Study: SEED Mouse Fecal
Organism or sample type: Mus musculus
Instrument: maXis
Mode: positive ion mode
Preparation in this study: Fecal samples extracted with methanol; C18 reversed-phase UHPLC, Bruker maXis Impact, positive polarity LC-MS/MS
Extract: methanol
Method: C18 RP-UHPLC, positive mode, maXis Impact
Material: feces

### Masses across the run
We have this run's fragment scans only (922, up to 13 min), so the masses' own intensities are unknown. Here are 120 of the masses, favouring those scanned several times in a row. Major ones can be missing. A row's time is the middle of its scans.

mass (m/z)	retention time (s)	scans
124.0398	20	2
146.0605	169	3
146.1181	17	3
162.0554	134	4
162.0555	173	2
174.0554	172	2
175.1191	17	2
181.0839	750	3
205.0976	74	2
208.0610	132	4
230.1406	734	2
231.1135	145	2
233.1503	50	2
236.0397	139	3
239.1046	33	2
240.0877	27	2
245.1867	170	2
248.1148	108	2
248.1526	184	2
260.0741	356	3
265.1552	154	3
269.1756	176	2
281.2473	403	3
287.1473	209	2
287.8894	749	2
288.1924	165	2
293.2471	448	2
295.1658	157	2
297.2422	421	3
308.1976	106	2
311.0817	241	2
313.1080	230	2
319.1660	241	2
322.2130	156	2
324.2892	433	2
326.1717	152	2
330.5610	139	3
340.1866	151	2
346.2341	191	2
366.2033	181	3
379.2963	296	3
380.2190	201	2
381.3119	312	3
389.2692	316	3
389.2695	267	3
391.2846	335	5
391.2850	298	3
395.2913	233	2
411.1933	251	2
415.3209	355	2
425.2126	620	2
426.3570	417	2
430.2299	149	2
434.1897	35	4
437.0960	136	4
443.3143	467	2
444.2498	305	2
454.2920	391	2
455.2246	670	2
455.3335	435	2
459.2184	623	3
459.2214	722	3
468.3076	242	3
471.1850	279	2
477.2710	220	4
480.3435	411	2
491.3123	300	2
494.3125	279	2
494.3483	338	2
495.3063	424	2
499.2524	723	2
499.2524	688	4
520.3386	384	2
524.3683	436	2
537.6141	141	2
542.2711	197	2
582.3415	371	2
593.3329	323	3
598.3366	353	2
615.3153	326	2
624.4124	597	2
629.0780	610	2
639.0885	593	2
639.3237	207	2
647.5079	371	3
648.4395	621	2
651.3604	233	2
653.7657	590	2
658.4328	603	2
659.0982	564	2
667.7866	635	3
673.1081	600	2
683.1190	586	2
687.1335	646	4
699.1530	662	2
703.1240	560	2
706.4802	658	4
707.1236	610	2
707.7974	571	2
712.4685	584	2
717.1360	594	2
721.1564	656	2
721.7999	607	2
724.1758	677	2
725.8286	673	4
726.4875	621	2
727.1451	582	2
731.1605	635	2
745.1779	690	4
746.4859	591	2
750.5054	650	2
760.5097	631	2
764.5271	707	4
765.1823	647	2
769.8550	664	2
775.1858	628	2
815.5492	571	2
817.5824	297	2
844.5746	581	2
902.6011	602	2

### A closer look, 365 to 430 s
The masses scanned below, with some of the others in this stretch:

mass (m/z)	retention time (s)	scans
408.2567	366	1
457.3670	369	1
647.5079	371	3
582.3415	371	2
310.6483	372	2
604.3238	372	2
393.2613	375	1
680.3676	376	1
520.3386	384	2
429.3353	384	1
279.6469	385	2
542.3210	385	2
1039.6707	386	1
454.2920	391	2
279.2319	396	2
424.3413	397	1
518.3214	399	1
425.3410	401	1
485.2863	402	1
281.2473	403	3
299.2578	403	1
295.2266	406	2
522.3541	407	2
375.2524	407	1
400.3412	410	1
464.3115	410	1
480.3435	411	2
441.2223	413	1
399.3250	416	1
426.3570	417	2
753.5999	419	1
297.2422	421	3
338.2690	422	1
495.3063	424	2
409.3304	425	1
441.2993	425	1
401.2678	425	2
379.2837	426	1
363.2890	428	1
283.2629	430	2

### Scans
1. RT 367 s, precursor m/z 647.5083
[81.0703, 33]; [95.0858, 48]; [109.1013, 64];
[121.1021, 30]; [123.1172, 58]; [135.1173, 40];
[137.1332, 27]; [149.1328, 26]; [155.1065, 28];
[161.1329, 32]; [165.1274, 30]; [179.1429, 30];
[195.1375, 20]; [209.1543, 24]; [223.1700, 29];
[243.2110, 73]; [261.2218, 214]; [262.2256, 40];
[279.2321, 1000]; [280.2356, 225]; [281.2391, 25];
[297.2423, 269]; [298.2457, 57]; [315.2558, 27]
Best ion formula, uncertain: C36H71O9+. Confidence 0.57.
Fragment ions:
  95.0858: C7H11+
  109.1013: C8H13+
  123.1172: C9H15+
  243.2110: C18H27+
  261.2218: C18H29O+
  279.2321: C18H31O2+
  297.2423: C18H33O3+

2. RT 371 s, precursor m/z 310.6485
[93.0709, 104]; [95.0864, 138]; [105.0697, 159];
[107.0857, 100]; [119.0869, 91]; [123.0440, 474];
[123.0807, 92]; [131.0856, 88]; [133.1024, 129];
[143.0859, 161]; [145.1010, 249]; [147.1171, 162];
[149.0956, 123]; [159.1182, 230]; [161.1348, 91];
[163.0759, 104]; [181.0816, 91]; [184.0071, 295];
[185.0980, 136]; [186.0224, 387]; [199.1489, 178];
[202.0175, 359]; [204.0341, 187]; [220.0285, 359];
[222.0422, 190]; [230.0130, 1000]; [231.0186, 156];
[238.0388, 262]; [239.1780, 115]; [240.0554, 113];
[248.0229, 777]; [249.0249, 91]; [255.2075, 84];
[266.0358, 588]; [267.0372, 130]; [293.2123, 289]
Small ions: 95.0864 C7H11+, 93.0709 C7H9+.

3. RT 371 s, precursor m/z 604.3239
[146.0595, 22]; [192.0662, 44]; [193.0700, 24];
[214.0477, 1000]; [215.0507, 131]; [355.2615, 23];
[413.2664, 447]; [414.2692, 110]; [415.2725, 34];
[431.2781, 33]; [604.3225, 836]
Best ion formula, uncertain: C34H47NNaO7+. Confidence 0.64.
Fragment ions:
  192.0662: C10H10NO3+
  214.0477: C10H9NNaO3+
  604.3225: C34H47NNaO7+ (precursor)
Candidates for C34H47NO7 [M+Na]+, with the chance of each:
  CC(CCC(=O)O)C1CCC2C3C(O)CC4CC(OC(=O)CC5C(=O)Nc6ccccc65)CCC4(C)C3CC(O)C12C (in silico) 0.23
  other 0.77

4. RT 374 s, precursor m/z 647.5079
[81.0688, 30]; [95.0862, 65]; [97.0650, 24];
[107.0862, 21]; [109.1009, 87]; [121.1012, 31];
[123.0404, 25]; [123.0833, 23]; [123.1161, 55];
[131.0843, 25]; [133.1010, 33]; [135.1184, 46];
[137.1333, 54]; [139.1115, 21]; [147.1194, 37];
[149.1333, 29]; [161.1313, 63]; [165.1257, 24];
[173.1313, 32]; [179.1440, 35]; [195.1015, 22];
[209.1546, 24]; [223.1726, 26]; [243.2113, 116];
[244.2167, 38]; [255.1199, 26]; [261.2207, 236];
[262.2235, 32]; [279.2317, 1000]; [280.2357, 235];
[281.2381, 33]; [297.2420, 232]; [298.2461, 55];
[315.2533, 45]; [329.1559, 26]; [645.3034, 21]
Best ion formula, uncertain: C36H71O9+. Confidence 0.57.
Fragment ions:
  95.0862: C7H11+
  109.1009: C8H13+
  123.1161: C9H15+
  135.1184: C10H15+
  137.1333: C10H17+
  243.2113: C18H27+
  261.2207: C18H29O+
  279.2317: C18H31O2+
  297.2420: C18H33O3+
  315.2533: C18H35O4+

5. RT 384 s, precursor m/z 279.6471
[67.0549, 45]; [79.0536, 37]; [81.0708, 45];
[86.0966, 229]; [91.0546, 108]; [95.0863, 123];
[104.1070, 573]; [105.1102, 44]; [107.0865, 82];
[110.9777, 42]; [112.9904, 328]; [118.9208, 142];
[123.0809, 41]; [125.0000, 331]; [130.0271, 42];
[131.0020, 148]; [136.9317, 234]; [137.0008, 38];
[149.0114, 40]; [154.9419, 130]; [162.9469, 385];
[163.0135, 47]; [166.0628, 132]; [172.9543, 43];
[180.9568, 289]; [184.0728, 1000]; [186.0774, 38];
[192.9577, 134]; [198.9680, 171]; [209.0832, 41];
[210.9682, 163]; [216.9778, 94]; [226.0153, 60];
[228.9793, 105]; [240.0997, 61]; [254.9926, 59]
Unassigned.

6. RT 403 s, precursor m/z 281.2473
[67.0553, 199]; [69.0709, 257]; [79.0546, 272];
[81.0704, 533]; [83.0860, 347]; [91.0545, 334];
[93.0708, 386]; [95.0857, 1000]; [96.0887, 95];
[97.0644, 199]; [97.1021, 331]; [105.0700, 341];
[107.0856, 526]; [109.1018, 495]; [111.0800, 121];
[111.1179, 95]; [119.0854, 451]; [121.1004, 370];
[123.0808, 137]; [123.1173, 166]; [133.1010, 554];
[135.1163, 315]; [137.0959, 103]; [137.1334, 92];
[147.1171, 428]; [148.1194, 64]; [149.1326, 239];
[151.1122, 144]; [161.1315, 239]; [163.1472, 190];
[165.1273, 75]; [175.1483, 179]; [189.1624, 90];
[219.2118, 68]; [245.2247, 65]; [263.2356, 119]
Tentatively the lipid FA 18:1;O (C18H34O3, [M+H-H2O]+). Confidence 0.56.
Fragment ions:
  67.0553: C5H7+
  69.0709: C5H9+
  79.0546: C6H7+
  81.0704: C6H9+
  83.0860: C6H11+
  91.0545: C7H7+
  93.0708: C7H9+
  95.0857: C7H11+
  97.0644: C6H9O+
  97.1021: C7H13+
  105.0700: C8H9+
  107.0856: C8H11+
  109.1018: C8H13+
  111.0800: C7H11O+
  111.1179: C8H15+
  119.0854: C9H11+
  121.1004: C9H13+
  123.0808: C8H11O+
  123.1173: C9H15+
  133.1010: C10H13+
  135.1163: C10H15+
  137.0959: C9H13O+
  137.1334: C10H17+
  147.1171: C11H15+
  149.1326: C11H17+
  151.1122: C10H15O+
  163.1472: C12H19+
  165.1273: C11H17O+
  219.2118: C16H27+ (C2H6O2 lost)
  245.2247: C18H29+ (2 H2O lost)
  263.2356: C18H31O+ (H2O lost)

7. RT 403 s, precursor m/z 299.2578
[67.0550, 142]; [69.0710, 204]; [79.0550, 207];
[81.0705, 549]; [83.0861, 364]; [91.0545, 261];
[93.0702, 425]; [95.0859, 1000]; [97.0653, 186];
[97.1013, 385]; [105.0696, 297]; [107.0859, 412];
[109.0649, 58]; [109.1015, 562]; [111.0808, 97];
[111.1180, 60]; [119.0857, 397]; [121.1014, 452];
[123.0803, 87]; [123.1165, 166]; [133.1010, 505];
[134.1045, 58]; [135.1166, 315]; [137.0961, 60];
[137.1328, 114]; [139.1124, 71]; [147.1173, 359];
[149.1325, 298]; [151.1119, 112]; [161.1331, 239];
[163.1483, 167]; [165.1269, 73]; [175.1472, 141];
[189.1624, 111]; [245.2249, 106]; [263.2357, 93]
Comes out with scan 6, and together they fit one molecule, C18H34O3, as [M+H-H2O]+ there and [M+H]+ here. Tentatively the lipid FA 18:1;O (C18H34O3, [M+H]+). Confidence 0.51.
Fragment ions:
  67.0550: C5H7+
  69.0710: C5H9+
  79.0550: C6H7+
  81.0705: C6H9+
  83.0861: C6H11+
  91.0545: C7H7+
  93.0702: C7H9+
  95.0859: C7H11+
  97.0653: C6H9O+
  97.1013: C7H13+
  105.0696: C8H9+
  107.0859: C8H11+
  109.0649: C7H9O+
  109.1015: C8H13+
  111.0808: C7H11O+
  111.1180: C8H15+
  119.0857: C9H11+
  121.1014: C9H13+
  123.0803: C8H11O+
  123.1165: C9H15+
  133.1010: C10H13+
  135.1166: C10H15+
  137.0961: C9H13O+
  137.1328: C10H17+
  139.1124: C9H15O+
  147.1173: C11H15+
  149.1325: C11H17+
  151.1119: C10H15O+
  161.1331: C12H17+
  163.1483: C12H19+
  245.2249: C18H29+ (3 H2O lost)
  263.2357: C18H31O+ (2 H2O lost)

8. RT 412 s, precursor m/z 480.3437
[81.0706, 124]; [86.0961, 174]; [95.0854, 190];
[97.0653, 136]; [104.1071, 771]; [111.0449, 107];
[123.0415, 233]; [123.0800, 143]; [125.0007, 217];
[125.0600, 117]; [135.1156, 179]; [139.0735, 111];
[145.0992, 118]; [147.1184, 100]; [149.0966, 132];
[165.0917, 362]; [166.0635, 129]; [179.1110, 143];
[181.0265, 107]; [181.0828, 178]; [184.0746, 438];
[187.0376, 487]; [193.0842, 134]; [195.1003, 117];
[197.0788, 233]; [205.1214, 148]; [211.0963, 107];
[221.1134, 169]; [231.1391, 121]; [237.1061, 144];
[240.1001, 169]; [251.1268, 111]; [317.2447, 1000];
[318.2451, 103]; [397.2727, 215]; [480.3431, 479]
Ion formula C24H51NO6P+; adduct and structure open. Confidence 1.00. Class: Glycerophospholipids.
Fragment ions:
  81.0706: C6H9+
  86.0961: C5H12N+
  95.0854: C7H11+
  97.0653: C6H9O+
  104.1071: C5H14NO+
  111.0449: C6H7O2+
  123.0800: C8H11O+
  125.0007: C2H6O4P+
  125.0600: C7H9O2+
  147.1184: C11H15+
  149.0966: C10H13O+
  165.0917: C10H13O2+
  166.0635: C5H13NO3P+
  181.0265: C5H10O5P+
  187.0376: C4H12O6P+
  195.1003: C11H15O3+
  205.1214: C13H17O2+
  231.1391: C15H19O2+
  240.1001: C8H19NO5P+
  397.2727: C19H42O6P+ (C5H9N lost)
  480.3431: C24H51NO6P+ (precursor)

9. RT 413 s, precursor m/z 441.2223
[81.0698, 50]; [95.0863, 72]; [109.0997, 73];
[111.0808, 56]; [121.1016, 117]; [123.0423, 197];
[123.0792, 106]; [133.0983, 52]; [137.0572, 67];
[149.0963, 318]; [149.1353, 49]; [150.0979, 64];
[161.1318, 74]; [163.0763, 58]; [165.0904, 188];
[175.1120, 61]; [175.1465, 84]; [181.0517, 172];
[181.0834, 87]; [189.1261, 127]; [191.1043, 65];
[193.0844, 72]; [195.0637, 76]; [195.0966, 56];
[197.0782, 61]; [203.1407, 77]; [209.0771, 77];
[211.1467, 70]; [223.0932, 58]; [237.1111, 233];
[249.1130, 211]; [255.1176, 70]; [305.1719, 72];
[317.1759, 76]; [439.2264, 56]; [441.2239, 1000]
Best ion formula, uncertain: C24H34NaO6+. A better scan would help confirm this. Confidence 0.87.
Fragment ions:
  81.0698: C6H9+
  95.0863: C7H11+
  111.0808: C7H11O+
  121.1016: C9H13+
  123.0792: C6H12NaO+
  137.0572: C6H10NaO2+
  149.0963: C10H13O+
  163.0763: C10H11O2+
  175.1120: C12H15O+
  181.0517: C9H9O4+
  181.0834: C8H14NaO3+
  191.1043: C10H16NaO2+
  193.0844: C9H14NaO3+
  195.0637: C8H12NaO4+
  197.0782: C8H14NaO4+
  203.1407: C12H20NaO+
  209.0771: C9H14NaO4+
  223.0932: C10H16NaO4+
  249.1130: C14H17O4+
  305.1719: C16H26NaO4+
  441.2239: C24H34NaO6+ (precursor)

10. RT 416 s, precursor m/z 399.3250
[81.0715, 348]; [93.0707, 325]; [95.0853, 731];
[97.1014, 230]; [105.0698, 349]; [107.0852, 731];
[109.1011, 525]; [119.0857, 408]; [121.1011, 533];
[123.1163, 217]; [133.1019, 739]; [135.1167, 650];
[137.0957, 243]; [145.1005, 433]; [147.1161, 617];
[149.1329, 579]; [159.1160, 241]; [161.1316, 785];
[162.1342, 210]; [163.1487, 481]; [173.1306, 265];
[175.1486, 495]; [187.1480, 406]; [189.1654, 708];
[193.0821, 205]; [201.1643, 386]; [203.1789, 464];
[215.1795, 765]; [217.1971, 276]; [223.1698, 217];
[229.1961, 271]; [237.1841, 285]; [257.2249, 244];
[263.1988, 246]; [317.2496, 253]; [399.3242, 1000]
Ion C27H43O2+, likely [M+H-2H2O]+ of C27H46O4; structure open. Confidence 0.74. Class: Steroids and steroid derivatives.
Fragment ions:
  81.0715: C6H9+
  93.0707: C7H9+
  95.0853: C7H11+
  97.1014: C7H13+
  105.0698: C8H9+
  107.0852: C8H11+
  109.1011: C8H13+
  119.0857: C9H11+
  121.1011: C9H13+
  123.1163: C9H15+
  133.1019: C10H13+
  135.1167: C10H15+
  137.0957: C9H13O+
  145.1005: C11H13+
  147.1161: C11H15+
  149.1329: C11H17+
  159.1160: C12H15+
  161.1316: C12H17+
  163.1487: C12H19+
  175.1486: C13H19+
  187.1480: C14H19+
  189.1654: C14H21+
  201.1643: C15H21+
  203.1789: C15H23+
  215.1795: C16H23+
  217.1971: C16H25+
  223.1698: C14H23O2+
  229.1961: C17H25+
  237.1841: C15H25O2+
  257.2249: C19H29+
  263.1988: C17H27O2+
  317.2496: C21H33O2+ (C6H10 lost)
  399.3242: C27H43O2+ (precursor)
Candidates, with the chance of each:
  3beta,7beta-Dihydroxy-5beta-cholestan-26-oic acid, CC(CCCC(C)C1CCC2C3C(O)CC4CC(O)CCC4(C)C3CCC12C)C(=O)O as [M+H-2H2O]+ 0.21
  3-hydroxy-5-cholestenoic acid, CC(CCCC(C)C1CCC2C3CC=C4CC(O)CCC4(C)C3CCC12C)C(=O)O as [M+H-H2O]+ 0.20
  other 0.59

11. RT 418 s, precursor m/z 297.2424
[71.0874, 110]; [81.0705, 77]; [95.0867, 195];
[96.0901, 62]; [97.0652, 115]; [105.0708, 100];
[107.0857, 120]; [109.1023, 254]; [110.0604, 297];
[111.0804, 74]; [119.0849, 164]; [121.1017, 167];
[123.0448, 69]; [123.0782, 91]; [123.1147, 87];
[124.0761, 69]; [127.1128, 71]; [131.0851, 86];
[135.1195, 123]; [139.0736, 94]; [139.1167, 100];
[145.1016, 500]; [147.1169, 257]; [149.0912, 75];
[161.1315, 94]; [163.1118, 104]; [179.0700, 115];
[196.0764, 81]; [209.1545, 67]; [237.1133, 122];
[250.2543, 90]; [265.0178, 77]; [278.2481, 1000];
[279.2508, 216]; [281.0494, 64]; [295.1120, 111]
Best ion formula, uncertain: C18H33O3+. Much of the strong signal is not assigned to this ion.

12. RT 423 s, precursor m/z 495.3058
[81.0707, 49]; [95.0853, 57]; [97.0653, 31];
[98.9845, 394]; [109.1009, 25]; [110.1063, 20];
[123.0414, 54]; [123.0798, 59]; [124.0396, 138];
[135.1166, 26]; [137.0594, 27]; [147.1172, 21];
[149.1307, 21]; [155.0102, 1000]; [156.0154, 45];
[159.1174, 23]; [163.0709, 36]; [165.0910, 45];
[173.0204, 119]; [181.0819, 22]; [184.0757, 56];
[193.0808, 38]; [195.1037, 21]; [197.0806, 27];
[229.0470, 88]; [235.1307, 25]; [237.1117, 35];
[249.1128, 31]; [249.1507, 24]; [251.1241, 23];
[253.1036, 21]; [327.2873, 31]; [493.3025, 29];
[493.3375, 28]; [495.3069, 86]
Tentatively the lipid LPG O-18:2 (C24H47O8P, [M+H]+). Confidence 0.57.
Fragment ions:
  81.0707: C6H9+
  95.0853: C7H11+
  98.9845: H4O4P+
  123.0798: C8H11O+
  155.0102: C3H8O5P+
  165.0910: C10H13O2+
  173.0204: C3H10O6P+
  229.0470: C6H14O7P+

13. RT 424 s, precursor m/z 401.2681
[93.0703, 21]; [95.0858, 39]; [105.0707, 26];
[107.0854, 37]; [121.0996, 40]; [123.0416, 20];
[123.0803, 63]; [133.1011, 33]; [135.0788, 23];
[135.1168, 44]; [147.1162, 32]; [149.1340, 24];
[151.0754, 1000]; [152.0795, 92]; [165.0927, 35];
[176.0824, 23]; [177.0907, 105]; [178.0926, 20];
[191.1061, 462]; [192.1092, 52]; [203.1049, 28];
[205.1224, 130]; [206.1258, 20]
[M+H]+ of C25H36O4; best candidate, uncertain: 11'-carboxy-gamma-tocotrienol, CC(=CCCC1(C)CCc2cc(O)c(C)c(C)c2O1)CCC=C(C)CCC(=O)O. Confidence 0.57.
Fragment ions:
  123.0803: C8H11O+
  135.1168: C10H15+
  151.0754: C9H11O2+
  177.0907: C11H13O2+
  191.1061: C12H15O2+
  205.1224: C13H17O2+
Candidates for C25H36O4 [M+H]+, with the chance of each:
  11'-carboxy-gamma-tocotrienol, CC(=CCCC1(C)CCc2cc(O)c(C)c(C)c2O1)CCC=C(C)CCC(=O)O 0.57
  other 0.43

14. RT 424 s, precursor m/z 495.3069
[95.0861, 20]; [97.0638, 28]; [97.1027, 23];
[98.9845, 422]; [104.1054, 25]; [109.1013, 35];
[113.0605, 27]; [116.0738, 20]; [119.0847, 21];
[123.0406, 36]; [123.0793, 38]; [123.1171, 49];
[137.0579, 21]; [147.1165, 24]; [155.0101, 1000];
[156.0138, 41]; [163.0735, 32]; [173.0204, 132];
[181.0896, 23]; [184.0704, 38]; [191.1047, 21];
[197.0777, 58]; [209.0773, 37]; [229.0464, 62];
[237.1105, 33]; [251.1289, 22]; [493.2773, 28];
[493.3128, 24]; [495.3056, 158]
Ion C24H48O8P+, likely [M+H]+ of C24H47O8P; structure open. Confidence 0.94. Class: Glycerophospholipids.
Fragment ions:
  98.9845: H4O4P+
  123.1171: C9H15+
  155.0101: C3H8O5P+
  173.0204: C3H10O6P+
  229.0464: C6H14O7P+
  495.3056: C24H48O8P+ (precursor)

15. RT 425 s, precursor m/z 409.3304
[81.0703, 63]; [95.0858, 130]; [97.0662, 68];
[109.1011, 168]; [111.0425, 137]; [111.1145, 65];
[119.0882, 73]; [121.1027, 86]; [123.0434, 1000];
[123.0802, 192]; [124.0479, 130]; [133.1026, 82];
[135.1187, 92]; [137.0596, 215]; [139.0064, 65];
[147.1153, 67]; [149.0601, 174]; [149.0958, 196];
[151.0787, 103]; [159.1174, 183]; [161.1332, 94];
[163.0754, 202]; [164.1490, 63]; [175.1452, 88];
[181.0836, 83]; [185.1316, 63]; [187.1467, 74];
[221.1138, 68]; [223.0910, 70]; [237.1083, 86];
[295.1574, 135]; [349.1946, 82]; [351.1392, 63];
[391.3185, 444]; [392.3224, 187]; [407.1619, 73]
Best ion formula, uncertain: C25H45O4+. Confidence 0.76.
Fragment ions:
  81.0703: C6H9+
  95.0858: C7H11+
  97.0662: C6H9O+
  109.1011: C8H13+
  121.1027: C9H13+
  123.0802: C8H11O+
  133.1026: C10H13+
  135.1187: C10H15+
  137.0596: C8H9O2+
  149.0601: C9H9O2+
  149.0958: C10H13O+
  159.1174: C12H15+
  161.1332: C12H17+
  163.0754: C10H11O2+
  185.1316: C14H17+
  391.3185: C25H43O3+ (H2O lost)

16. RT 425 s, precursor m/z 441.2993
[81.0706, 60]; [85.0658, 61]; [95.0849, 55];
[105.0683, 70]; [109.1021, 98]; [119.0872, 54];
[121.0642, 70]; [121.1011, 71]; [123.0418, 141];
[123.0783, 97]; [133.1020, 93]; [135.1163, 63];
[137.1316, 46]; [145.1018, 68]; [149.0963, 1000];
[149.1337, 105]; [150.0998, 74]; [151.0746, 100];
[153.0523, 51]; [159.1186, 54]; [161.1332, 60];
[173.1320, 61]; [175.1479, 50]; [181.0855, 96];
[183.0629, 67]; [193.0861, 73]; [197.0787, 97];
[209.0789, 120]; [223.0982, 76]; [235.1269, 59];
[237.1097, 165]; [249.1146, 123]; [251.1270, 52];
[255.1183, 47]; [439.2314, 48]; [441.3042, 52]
Best ion formula, uncertain: C28H41O4+. A better scan would help confirm this. Confidence 0.89.
Fragment ions:
  81.0706: C6H9+
  85.0658: C5H9O+
  95.0849: C7H11+
  109.1021: C8H13+
  119.0872: C9H11+
  121.0642: C8H9O+
  121.1011: C9H13+
  133.1020: C10H13+
  135.1163: C10H15+
  137.1316: C10H17+
  145.1018: C11H13+
  149.0963: C10H13O+
  149.1337: C11H17+
  151.0746: C9H11O2+
  159.1186: C12H15+
  161.1332: C12H17+
  173.1320: C13H17+
  175.1479: C13H19+
  181.0855: C10H13O3+
  193.0861: C11H13O3+
  223.0982: C12H15O4+
  249.1146: C14H17O4+
  251.1270: C14H19O4+
  441.3042: C28H41O4+ (precursor)
Candidates for C28H40O4 [M+H]+, with the chance of each:
  CC(=O)C1=C(O)C2(CC=C(C)C)CC(CC=C(C)C)C(C)(C)C(CC=C(C)C)(C1=O)C2=O 0.05
  CC(C)=CCCC(C)=CCC1(CC=C(C)C)C(=O)C(CC=C(C)C)=C(O)C(C(=O)O)=C1C 0.03
  CC(C)=CCC(=O)C1=C(O)C2(C)CC(CC=C(C)C)C(C)(C)C(CC=C(C)C)(C1=O)C2=O 0.03
  other 0.89

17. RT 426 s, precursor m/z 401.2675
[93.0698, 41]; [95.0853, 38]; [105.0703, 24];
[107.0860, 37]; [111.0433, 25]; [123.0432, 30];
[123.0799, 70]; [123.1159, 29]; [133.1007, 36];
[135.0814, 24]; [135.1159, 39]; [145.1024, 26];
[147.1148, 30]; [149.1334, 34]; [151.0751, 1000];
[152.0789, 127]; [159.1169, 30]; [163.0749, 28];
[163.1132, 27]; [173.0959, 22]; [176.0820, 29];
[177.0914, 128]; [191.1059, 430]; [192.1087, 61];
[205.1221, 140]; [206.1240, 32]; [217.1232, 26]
[M+H]+ of C25H36O4; best candidate, uncertain: 11'-carboxy-gamma-tocotrienol, CC(=CCCC1(C)CCc2cc(O)c(C)c(C)c2O1)CCC=C(C)CCC(=O)O. Confidence 0.56. Class: Prenol lipids.
Fragment ions:
  93.0698: C7H9+
  123.0799: C8H11O+
  151.0751: C9H11O2+
  177.0914: C11H13O2+
  191.1059: C12H15O2+
  205.1221: C13H17O2+
Candidates for C25H36O4 [M+H]+, with the chance of each:
  11'-carboxy-gamma-tocotrienol, CC(=CCCC1(C)CCc2cc(O)c(C)c(C)c2O1)CCC=C(C)CCC(=O)O 0.56
  other 0.44

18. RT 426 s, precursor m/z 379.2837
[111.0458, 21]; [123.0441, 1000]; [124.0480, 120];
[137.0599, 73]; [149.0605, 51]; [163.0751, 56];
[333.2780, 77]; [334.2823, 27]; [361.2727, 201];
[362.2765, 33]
Ion C23H39O4+, likely [M+H]+ of C23H38O4; structure open. Confidence 0.80.
Fragment ions:
  137.0599: C8H9O2+
  149.0605: C9H9O2+
  163.0751: C10H11O2+
  333.2780: C22H37O2+ (CH2O2 lost)
  361.2727: C23H37O3+ (H2O lost)
Candidates for C23H38O4 [M+H]+, with the chance of each:
  17-(3,5-dihydroxyphenyl)heptadecanoic acid, O=C(O)CCCCCCCCCCCCCCCCc1cc(O)cc(O)c1 (in silico) 0.13
  CC(CCCCCCCCCCCCCCc1cc(O)cc(O)c1)C(=O)O (in silico) 0.03
  other 0.84

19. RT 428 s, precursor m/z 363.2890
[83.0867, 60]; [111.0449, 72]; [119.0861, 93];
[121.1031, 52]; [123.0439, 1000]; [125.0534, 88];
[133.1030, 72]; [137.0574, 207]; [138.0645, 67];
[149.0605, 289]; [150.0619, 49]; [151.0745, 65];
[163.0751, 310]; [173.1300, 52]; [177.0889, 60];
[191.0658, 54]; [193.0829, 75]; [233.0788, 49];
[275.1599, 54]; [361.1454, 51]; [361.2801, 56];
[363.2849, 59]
Ion formula C23H39O3+; adduct and structure open. A better scan would help confirm this. Confidence 0.97.
Fragment ions:
  83.0867: C6H11+
  111.0449: C6H7O2+
  119.0861: C9H11+
  133.1030: C10H13+
  149.0605: C9H9O2+
  151.0745: C9H11O2+
  163.0751: C10H11O2+

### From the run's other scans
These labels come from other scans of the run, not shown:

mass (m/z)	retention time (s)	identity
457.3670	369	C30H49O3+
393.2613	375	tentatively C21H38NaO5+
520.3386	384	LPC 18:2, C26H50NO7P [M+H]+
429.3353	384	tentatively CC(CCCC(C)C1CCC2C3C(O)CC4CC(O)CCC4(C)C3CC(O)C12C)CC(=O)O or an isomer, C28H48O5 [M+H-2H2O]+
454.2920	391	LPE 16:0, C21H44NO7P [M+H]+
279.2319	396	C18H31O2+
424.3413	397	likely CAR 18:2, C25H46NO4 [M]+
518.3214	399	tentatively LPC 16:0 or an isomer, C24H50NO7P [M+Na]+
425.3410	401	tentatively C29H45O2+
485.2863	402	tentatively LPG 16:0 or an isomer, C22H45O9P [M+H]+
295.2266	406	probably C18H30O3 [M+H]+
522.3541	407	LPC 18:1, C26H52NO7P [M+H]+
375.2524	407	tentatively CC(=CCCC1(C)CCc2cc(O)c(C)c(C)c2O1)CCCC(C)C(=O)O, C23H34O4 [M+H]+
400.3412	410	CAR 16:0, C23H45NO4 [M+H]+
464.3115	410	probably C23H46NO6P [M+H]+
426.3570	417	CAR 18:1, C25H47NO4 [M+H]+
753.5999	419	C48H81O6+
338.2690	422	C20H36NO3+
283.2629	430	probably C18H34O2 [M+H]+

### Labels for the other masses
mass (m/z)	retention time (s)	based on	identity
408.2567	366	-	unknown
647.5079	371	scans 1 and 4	tentatively C36H71O9+
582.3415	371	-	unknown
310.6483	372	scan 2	unknown
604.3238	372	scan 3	tentatively C34H47NNaO7+
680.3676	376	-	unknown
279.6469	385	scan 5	unknown
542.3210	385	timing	probably [M+Na]+ of the molecule that gives 520.3386 (LPC 18:2)
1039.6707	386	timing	probably [2M+H]+ of the molecule that gives 520.3386 (LPC 18:2)
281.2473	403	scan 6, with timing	probably [M+H-H2O]+ of the molecule that gives 299.2578 (tentatively FA 18:1;O)
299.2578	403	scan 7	tentatively FA 18:1;O, C18H34O3 [M+H]+
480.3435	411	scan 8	C24H51NO6P+
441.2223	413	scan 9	tentatively C24H34NaO6+
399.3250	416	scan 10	probably C27H46O4 [M+H-2H2O]+
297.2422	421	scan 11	tentatively C18H33O3+ (the spectrum may be mixed)
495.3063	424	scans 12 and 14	tentatively LPG O-18:2, C24H47O8P [M+H]+
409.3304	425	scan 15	tentatively C25H45O4+
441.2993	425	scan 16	tentatively C28H41O4+
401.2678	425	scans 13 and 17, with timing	tentatively 11'-carboxy-gamma-tocotrienol, C25H36O4 [M+H]+, though it may just be [M+Na]+ of the molecule that gives 379.2837 (C23H38O4)
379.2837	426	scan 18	probably C23H38O4 [M+H]+
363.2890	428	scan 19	probably C23H39O3+

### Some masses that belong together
- At 384 s, 3 masses probably come from one molecule, LPC 18:2 (C26H50NO7P): 520.3386 [M+H]+, 542.3210 [M+Na]+ and 1039.6707 [2M+H]+.
- At 403 s, 2 masses probably come from one molecule, tentatively FA 18:1;O (C18H34O3): 299.2578 [M+H]+ and 281.2473 [M+H-H2O]+.